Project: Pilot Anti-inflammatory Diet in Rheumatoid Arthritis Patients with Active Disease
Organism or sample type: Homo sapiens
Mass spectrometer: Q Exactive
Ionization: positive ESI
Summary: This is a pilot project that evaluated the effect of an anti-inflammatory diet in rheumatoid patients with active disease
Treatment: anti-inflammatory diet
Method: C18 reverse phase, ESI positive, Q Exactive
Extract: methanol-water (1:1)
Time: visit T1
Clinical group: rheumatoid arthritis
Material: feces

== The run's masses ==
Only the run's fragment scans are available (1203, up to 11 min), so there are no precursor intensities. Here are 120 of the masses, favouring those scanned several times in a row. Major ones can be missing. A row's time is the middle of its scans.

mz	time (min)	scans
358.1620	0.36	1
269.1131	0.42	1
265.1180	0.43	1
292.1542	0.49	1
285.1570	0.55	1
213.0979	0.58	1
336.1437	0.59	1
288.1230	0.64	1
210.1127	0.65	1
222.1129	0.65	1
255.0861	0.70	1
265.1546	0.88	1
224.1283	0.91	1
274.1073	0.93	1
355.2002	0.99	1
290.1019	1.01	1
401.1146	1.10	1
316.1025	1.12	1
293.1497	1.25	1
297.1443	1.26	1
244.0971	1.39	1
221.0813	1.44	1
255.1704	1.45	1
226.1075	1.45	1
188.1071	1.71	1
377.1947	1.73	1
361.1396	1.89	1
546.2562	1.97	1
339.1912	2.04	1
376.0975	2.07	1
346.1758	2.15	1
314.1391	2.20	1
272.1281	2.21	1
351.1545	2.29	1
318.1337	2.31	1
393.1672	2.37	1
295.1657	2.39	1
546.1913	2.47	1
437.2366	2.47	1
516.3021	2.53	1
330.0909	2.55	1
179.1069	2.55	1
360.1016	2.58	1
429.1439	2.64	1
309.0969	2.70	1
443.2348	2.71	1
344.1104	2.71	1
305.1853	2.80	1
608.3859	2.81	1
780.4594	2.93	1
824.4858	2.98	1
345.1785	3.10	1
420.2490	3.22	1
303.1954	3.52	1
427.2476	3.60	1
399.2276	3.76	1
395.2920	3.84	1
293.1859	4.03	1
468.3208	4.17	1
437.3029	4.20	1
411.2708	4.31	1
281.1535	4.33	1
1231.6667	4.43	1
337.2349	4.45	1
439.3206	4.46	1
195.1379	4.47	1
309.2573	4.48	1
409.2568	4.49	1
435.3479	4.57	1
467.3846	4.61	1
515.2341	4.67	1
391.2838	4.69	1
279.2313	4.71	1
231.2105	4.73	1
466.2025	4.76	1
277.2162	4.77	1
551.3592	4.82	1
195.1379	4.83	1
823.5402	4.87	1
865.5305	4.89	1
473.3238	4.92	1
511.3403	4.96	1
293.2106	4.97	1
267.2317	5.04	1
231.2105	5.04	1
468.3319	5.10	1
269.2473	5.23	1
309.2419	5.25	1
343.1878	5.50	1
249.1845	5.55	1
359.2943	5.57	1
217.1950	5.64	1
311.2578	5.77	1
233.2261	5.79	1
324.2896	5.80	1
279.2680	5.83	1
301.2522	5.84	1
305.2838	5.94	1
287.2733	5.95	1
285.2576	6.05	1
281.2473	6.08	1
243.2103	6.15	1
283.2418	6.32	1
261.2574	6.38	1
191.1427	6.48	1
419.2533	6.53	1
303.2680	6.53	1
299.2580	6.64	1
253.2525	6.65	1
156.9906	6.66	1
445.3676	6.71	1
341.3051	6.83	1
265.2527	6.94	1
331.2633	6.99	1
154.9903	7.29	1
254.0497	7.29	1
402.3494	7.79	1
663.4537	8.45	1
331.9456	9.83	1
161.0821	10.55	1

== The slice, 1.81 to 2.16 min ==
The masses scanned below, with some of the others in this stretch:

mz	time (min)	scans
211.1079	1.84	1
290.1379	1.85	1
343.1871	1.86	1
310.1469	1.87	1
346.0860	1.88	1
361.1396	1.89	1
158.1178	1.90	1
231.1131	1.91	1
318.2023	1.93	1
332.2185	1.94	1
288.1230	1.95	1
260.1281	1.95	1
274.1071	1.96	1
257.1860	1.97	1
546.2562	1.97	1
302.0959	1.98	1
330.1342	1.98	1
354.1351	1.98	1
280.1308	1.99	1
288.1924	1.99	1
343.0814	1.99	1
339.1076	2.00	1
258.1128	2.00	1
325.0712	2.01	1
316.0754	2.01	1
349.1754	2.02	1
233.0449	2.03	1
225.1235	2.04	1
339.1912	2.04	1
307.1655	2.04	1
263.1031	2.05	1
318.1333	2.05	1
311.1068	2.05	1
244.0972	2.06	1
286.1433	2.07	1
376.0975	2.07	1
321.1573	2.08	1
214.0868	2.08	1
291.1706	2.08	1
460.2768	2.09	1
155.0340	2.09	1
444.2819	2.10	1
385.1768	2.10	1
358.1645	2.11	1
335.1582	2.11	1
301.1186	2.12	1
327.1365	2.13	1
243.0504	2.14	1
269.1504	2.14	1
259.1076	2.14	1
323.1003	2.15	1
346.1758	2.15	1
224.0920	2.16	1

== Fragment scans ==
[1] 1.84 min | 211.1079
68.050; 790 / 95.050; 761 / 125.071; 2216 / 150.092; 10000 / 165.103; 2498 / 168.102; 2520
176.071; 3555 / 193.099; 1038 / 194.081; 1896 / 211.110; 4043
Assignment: Ion formula C10H15N2O3+; adduct and structure open.

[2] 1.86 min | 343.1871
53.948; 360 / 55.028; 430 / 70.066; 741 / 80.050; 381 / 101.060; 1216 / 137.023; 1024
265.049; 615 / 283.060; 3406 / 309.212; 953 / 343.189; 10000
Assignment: Fragments with one fitting formula: 101.060 C5H9O2+, 80.050 C5H6N+, 70.066 C4H8N+. Commonly read as 70.066 (proline immonium), though other structures fit.

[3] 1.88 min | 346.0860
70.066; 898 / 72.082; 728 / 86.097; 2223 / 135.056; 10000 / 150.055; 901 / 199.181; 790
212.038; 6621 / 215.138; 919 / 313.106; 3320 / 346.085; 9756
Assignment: Likely formula C16H15N3O4S ([M+H]+, ion C16H16N3O4S+). Class: Benzimidazoles.
Ranked candidates for C16H15N3O4S [M+H]+:
0.19 COc1c(C(=O)O)cnc(CSc2nc3ccc(O)cc3[nH]2)c1C (in silico)
0.81 not listed

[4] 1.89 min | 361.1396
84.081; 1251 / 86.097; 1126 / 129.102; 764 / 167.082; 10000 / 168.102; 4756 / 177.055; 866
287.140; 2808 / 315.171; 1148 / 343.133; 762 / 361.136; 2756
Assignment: Likely formula C18H20N2O6 ([M+H]+, ion C18H21N2O6+).

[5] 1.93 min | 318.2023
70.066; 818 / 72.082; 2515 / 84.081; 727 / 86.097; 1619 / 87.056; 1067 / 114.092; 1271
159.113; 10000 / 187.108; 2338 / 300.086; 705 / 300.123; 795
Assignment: Likely formula C14H27N3O5 ([M+H]+, ion C14H28N3O5+). Class: Carboxylic acids and derivatives.
Ranked candidates for C14H27N3O5 [M+H]+:
0.15 Ser-Val-Leu, CC(C)CC(NC(=O)C(NC(=O)C(N)CO)C(C)C)C(=O)O
0.12 Ser-Val-Ile, CCC(C)C(NC(=O)C(NC(=O)C(N)CO)C(C)C)C(=O)O
0.73 not listed

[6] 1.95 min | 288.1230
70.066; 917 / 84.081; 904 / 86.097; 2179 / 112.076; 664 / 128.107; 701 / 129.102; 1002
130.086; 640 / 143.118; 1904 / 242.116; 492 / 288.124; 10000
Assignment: Ion formula probably C16H18NO4+. The call may need more than this one scan.

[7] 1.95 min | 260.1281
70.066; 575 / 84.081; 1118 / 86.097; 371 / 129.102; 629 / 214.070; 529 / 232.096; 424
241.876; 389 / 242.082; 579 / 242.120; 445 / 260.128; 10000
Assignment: Ion formula probably C15H18NO3+.

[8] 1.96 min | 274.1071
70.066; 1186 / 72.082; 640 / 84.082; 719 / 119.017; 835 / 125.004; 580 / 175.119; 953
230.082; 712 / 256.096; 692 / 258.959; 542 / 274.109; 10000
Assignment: Losses from the precursor: H2O to 256.096. Ion formula probably C15H16NO4+. This scan alone may not settle the call.

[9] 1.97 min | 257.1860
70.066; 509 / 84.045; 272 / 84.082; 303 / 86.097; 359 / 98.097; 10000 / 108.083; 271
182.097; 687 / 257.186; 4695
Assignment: Likely formula C13H24N2O3 ([M+H]+, ion C13H25N2O3+). Class: Carboxylic acids and derivatives.

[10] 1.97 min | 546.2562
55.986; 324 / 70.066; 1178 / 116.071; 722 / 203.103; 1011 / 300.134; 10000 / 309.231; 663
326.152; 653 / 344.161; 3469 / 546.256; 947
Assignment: Fragments with one fitting formula: 116.071 C5H10NO2+, 70.066 C4H8N+.

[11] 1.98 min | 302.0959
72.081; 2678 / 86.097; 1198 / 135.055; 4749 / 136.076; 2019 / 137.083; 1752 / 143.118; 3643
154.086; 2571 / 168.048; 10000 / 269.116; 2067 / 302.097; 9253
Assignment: Likely formula C15H15N3O2S ([M+H]+, ion C15H16N3O2S+). Class: Benzimidazoles.
Ranked candidates for C15H15N3O2S [M+H]+:
0.28 Cc1c[nH]c(CSc2nc3ccc(O)cc3[nH]2)c(C)c1=O
0.05 COc1ccnc(CSc2nc3c(O)cccc3[nH]2)c1C (in silico)
0.67 not listed

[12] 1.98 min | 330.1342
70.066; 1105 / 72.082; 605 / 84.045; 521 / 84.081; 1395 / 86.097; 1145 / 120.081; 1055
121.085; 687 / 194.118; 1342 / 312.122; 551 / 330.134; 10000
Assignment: Ion formula probably C18H20NO5+.

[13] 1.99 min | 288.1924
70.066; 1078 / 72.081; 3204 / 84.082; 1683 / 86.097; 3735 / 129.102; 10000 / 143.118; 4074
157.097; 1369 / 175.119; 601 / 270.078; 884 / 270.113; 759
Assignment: Likely formula C13H25N3O4 ([M+H]+, ion C13H26N3O4+). Class: Carboxylic acids and derivatives.
Ranked candidates for C13H25N3O4 [M+H]+:
0.32 Gly-Val-Leu, CC(C)CC(NC(=O)C(NC(=O)CN)C(C)C)C(=O)O
0.07 Gly-Val-Ile, CCC(C)C(NC(=O)C(NC(=O)CN)C(C)C)C(=O)O
0.61 not listed

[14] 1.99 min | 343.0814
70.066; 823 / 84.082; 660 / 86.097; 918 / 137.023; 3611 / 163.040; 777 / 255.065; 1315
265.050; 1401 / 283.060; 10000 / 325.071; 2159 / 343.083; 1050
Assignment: Ion formula C18H15O7+; adduct and structure open.

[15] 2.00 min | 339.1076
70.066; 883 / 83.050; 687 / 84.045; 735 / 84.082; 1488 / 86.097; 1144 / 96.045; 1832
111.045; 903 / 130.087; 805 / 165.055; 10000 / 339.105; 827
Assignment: Fragments with one fitting formula: 130.087 C6H12NO2+, 111.045 C6H7O2+, 96.045 C5H6NO+, 84.082 C5H10N+, 70.066 C4H8N+.

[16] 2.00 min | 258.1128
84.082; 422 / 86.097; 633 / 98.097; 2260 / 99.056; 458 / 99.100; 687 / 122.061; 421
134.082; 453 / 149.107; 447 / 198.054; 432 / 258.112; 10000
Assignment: Fragments with one fitting formula: 134.082 C5H12NO3+, 122.061 C7H8NO+, 99.056 C4H7N2O+, 86.097 C5H12N+, 84.082 C5H10N+. Commonly read as 86.097 (leucine or isoleucine immonium), 84.082 (lysine or pipecolate immonium), though other structures fit.

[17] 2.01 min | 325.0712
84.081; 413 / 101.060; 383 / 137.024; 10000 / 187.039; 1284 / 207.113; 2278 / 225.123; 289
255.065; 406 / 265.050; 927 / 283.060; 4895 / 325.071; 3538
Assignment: Losses from the precursor: C2H2O to 283.060. Ion formula probably C18H13O6+. This ion alone may not settle the call.

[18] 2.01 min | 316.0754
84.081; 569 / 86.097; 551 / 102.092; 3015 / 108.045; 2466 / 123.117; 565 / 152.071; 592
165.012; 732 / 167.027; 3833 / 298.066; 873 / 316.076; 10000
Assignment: Losses from the precursor: H2O to 298.066. Likely formula C15H13N3O3S ([M+H]+, ion C15H14N3O3S+).

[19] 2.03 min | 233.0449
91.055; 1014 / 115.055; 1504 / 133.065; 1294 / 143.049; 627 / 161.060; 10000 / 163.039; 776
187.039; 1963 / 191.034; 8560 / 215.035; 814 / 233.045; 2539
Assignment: Ion formula C12H9O5+; adduct and structure open.

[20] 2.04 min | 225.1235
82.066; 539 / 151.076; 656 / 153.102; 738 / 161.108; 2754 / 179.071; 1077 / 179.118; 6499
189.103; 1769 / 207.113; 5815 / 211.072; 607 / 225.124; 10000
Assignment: Ion formula C11H17N2O3+; adduct and structure open.

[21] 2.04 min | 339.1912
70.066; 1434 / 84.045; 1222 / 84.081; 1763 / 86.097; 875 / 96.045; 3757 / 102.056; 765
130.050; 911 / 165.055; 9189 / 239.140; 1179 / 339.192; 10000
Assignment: Ion formula C17H27N2O5+; adduct and structure open.

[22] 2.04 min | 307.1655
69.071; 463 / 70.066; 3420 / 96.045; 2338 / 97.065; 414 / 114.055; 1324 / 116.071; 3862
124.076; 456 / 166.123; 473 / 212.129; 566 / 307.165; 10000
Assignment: Ion formula C16H23N2O4+; adduct and structure open. Class: Carboxylic acids and derivatives.

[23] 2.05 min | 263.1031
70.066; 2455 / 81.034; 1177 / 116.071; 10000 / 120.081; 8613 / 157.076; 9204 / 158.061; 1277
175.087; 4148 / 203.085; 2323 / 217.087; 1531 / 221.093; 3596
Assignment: Ion formula C13H15N2O4+; adduct and structure open.
Ranked candidates for C13H14N2O4 [M+H]+:
0.16 CC(=O)N1C(C(=O)O)CC2(O)c3ccccc3NC12
0.84 not listed

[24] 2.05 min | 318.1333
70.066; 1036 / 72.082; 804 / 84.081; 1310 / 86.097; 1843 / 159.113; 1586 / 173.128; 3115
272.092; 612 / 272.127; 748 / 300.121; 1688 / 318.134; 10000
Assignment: Losses from the precursor: C2H6O to 272.092. Ion formula probably C17H20NO5+. The call may need more than this one scan.

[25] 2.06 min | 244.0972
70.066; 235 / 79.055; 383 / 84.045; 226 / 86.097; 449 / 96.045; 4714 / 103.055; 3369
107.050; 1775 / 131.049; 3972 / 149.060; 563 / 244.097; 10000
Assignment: Ion formula C14H14NO3+; adduct and structure open. Class: Phenylpropanoic acids.

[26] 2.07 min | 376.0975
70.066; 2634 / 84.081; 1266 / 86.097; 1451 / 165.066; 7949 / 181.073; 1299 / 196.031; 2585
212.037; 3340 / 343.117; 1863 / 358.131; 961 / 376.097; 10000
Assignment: Ion formula probably C17H18N3O5S+.

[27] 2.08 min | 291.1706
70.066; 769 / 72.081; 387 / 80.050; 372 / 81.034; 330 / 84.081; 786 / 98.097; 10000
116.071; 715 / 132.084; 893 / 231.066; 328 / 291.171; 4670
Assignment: Likely formula C16H22N2O3 ([M+H]+, ion C16H23N2O3+). Class: Carboxylic acids and derivatives.
Ranked candidates for C16H22N2O3 [M+H]+:
0.05 CN1CCCCC1C(=O)NC(Cc1ccccc1)C(=O)O
0.05 2-(azepane-2-carbonylamino)-3-phenylpropanoic acid, O=C(O)C(Cc1ccccc1)NC(=O)C1CCCCCN1
0.90 not listed

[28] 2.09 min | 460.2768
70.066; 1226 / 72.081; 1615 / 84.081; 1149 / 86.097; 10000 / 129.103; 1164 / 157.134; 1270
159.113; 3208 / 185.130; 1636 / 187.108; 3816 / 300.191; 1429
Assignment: Likely formula C20H37N5O7 ([M+H]+, ion C20H38N5O7+). Class: Carboxylic acids and derivatives.
Ranked candidates for C20H37N5O7 [M+H]+:
0.11 CCC(C)C(NC(=O)C(NC(=O)C(N)CO)C(C)C)C(=O)NC(C)C(=O)NC(C)C(=O)O (in silico)
0.89 not listed

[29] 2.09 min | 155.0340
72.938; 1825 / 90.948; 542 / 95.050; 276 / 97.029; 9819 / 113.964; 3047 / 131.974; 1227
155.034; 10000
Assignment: Ion formula probably C7H7O4+.
Ranked candidates for C7H6O4 [M+H]+:
0.14 1,3-benzodioxole-5,6-diol, Oc1cc2c(cc1O)OCO2
0.13 1,3-benzodioxole-4,6-diol, Oc1cc(O)c2c(c1)OCO2
0.05 1,3-benzodioxole-4,5-diol, Oc1ccc2c(c1O)OCO2
0.03 1,3-benzodioxole-4,7-diol, Oc1ccc(O)c2c1OCO2
0.03 3-prop-2-ynyl-1,4-dioxane-2,6-dione, C#CCC1OCC(=O)OC1=O
0.62 not listed

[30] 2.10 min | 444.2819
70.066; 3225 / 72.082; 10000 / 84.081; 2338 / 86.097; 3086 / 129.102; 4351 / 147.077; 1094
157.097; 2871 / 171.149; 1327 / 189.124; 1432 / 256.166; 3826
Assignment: Likely formula C20H37N5O6 ([M+H]+, ion C20H38N5O6+). Class: Carboxylic acids and derivatives.
Ranked candidates for C20H37N5O6 [M+H]+:
0.12 CC(NC(=O)C(NC(=O)C(NC(=O)C(NC(=O)CN)C(C)C)C(C)C)C(C)C)C(=O)O (in silico)
0.03 CC(NC(=O)C(NC(=O)C(NC(=O)CN)C(C)C)C(C)C)C(=O)NC(C(=O)O)C(C)C (in silico)
0.85 not listed

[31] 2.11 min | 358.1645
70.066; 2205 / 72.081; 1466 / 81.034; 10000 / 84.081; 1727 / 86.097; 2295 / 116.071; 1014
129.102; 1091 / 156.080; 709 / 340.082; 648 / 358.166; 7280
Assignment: The ion is best explained as C20H24NO5+.

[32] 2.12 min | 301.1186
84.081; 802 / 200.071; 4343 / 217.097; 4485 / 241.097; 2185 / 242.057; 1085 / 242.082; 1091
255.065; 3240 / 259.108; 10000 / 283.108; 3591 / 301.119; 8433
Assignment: Ion formula C16H17N2O4+; adduct and structure open. Class: Benzene and substituted derivatives.

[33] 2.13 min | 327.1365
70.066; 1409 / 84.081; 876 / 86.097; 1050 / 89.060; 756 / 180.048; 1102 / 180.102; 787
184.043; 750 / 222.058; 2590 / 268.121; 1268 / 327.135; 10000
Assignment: Fragments with one fitting formula: 89.060 C4H9O2+, 86.097 C5H12N+, 84.081 C5H10N+, 70.066 C4H8N+. Commonly read as 89.060 (polyethylene glycol unit), 86.097 (leucine or isoleucine immonium), 84.081 (lysine or pipecolate immonium), though other structures fit.

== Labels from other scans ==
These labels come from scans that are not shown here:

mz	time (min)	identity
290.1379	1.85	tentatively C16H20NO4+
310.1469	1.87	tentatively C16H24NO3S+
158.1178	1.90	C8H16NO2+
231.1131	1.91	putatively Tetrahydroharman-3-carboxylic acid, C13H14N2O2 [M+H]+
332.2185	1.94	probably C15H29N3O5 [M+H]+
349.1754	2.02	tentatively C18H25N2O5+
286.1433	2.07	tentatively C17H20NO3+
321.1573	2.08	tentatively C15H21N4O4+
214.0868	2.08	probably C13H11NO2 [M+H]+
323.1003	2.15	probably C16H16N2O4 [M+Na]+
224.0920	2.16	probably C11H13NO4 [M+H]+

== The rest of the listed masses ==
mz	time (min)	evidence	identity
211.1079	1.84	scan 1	C10H15N2O3+
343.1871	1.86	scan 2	no label
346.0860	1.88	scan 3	probably C16H15N3O4S [M+H]+
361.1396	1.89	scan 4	probably C18H20N2O6 [M+H]+
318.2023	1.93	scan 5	probably C14H27N3O5 [M+H]+
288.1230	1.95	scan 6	tentatively C16H18NO4+
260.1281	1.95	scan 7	tentatively C15H18NO3+
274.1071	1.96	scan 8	tentatively C15H16NO4+
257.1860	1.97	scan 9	probably C13H24N2O3 [M+H]+
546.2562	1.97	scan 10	no label
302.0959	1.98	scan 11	probably C15H15N3O2S [M+H]+
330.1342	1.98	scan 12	tentatively C18H20NO5+
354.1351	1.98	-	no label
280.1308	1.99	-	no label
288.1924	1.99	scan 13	probably C13H25N3O4 [M+H]+
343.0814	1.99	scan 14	C18H15O7+
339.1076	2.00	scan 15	no label
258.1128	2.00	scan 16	no label
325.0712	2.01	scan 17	tentatively C18H13O6+
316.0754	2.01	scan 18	probably C15H13N3O3S [M+H]+
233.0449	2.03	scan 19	C12H9O5+
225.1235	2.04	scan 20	C11H17N2O3+
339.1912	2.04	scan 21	C17H27N2O5+
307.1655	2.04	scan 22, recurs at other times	C16H23N2O4+ (perhaps background, or a peak's tail)
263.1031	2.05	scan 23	C13H15N2O4+
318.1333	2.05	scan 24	tentatively C17H20NO5+
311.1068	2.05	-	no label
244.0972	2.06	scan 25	C14H14NO3+
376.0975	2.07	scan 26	tentatively C17H18N3O5S+
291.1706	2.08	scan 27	probably C16H22N2O3 [M+H]+
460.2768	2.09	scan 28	probably C20H37N5O7 [M+H]+
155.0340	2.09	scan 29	tentatively C7H7O4+
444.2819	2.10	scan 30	probably C20H37N5O6 [M+H]+
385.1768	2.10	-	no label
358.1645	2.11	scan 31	C20H24NO5+
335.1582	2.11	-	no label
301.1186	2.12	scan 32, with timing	probably [M+H]+ of the molecule that gives 323.1003 (C16H16N2O4)
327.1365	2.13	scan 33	no label
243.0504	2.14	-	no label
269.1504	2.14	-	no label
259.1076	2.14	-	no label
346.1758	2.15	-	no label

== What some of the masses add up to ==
- At 2.15 min, 2 masses probably come from one molecule, C16H16N2O4: 323.1003 [M+Na]+ and 301.1186 [M+H]+.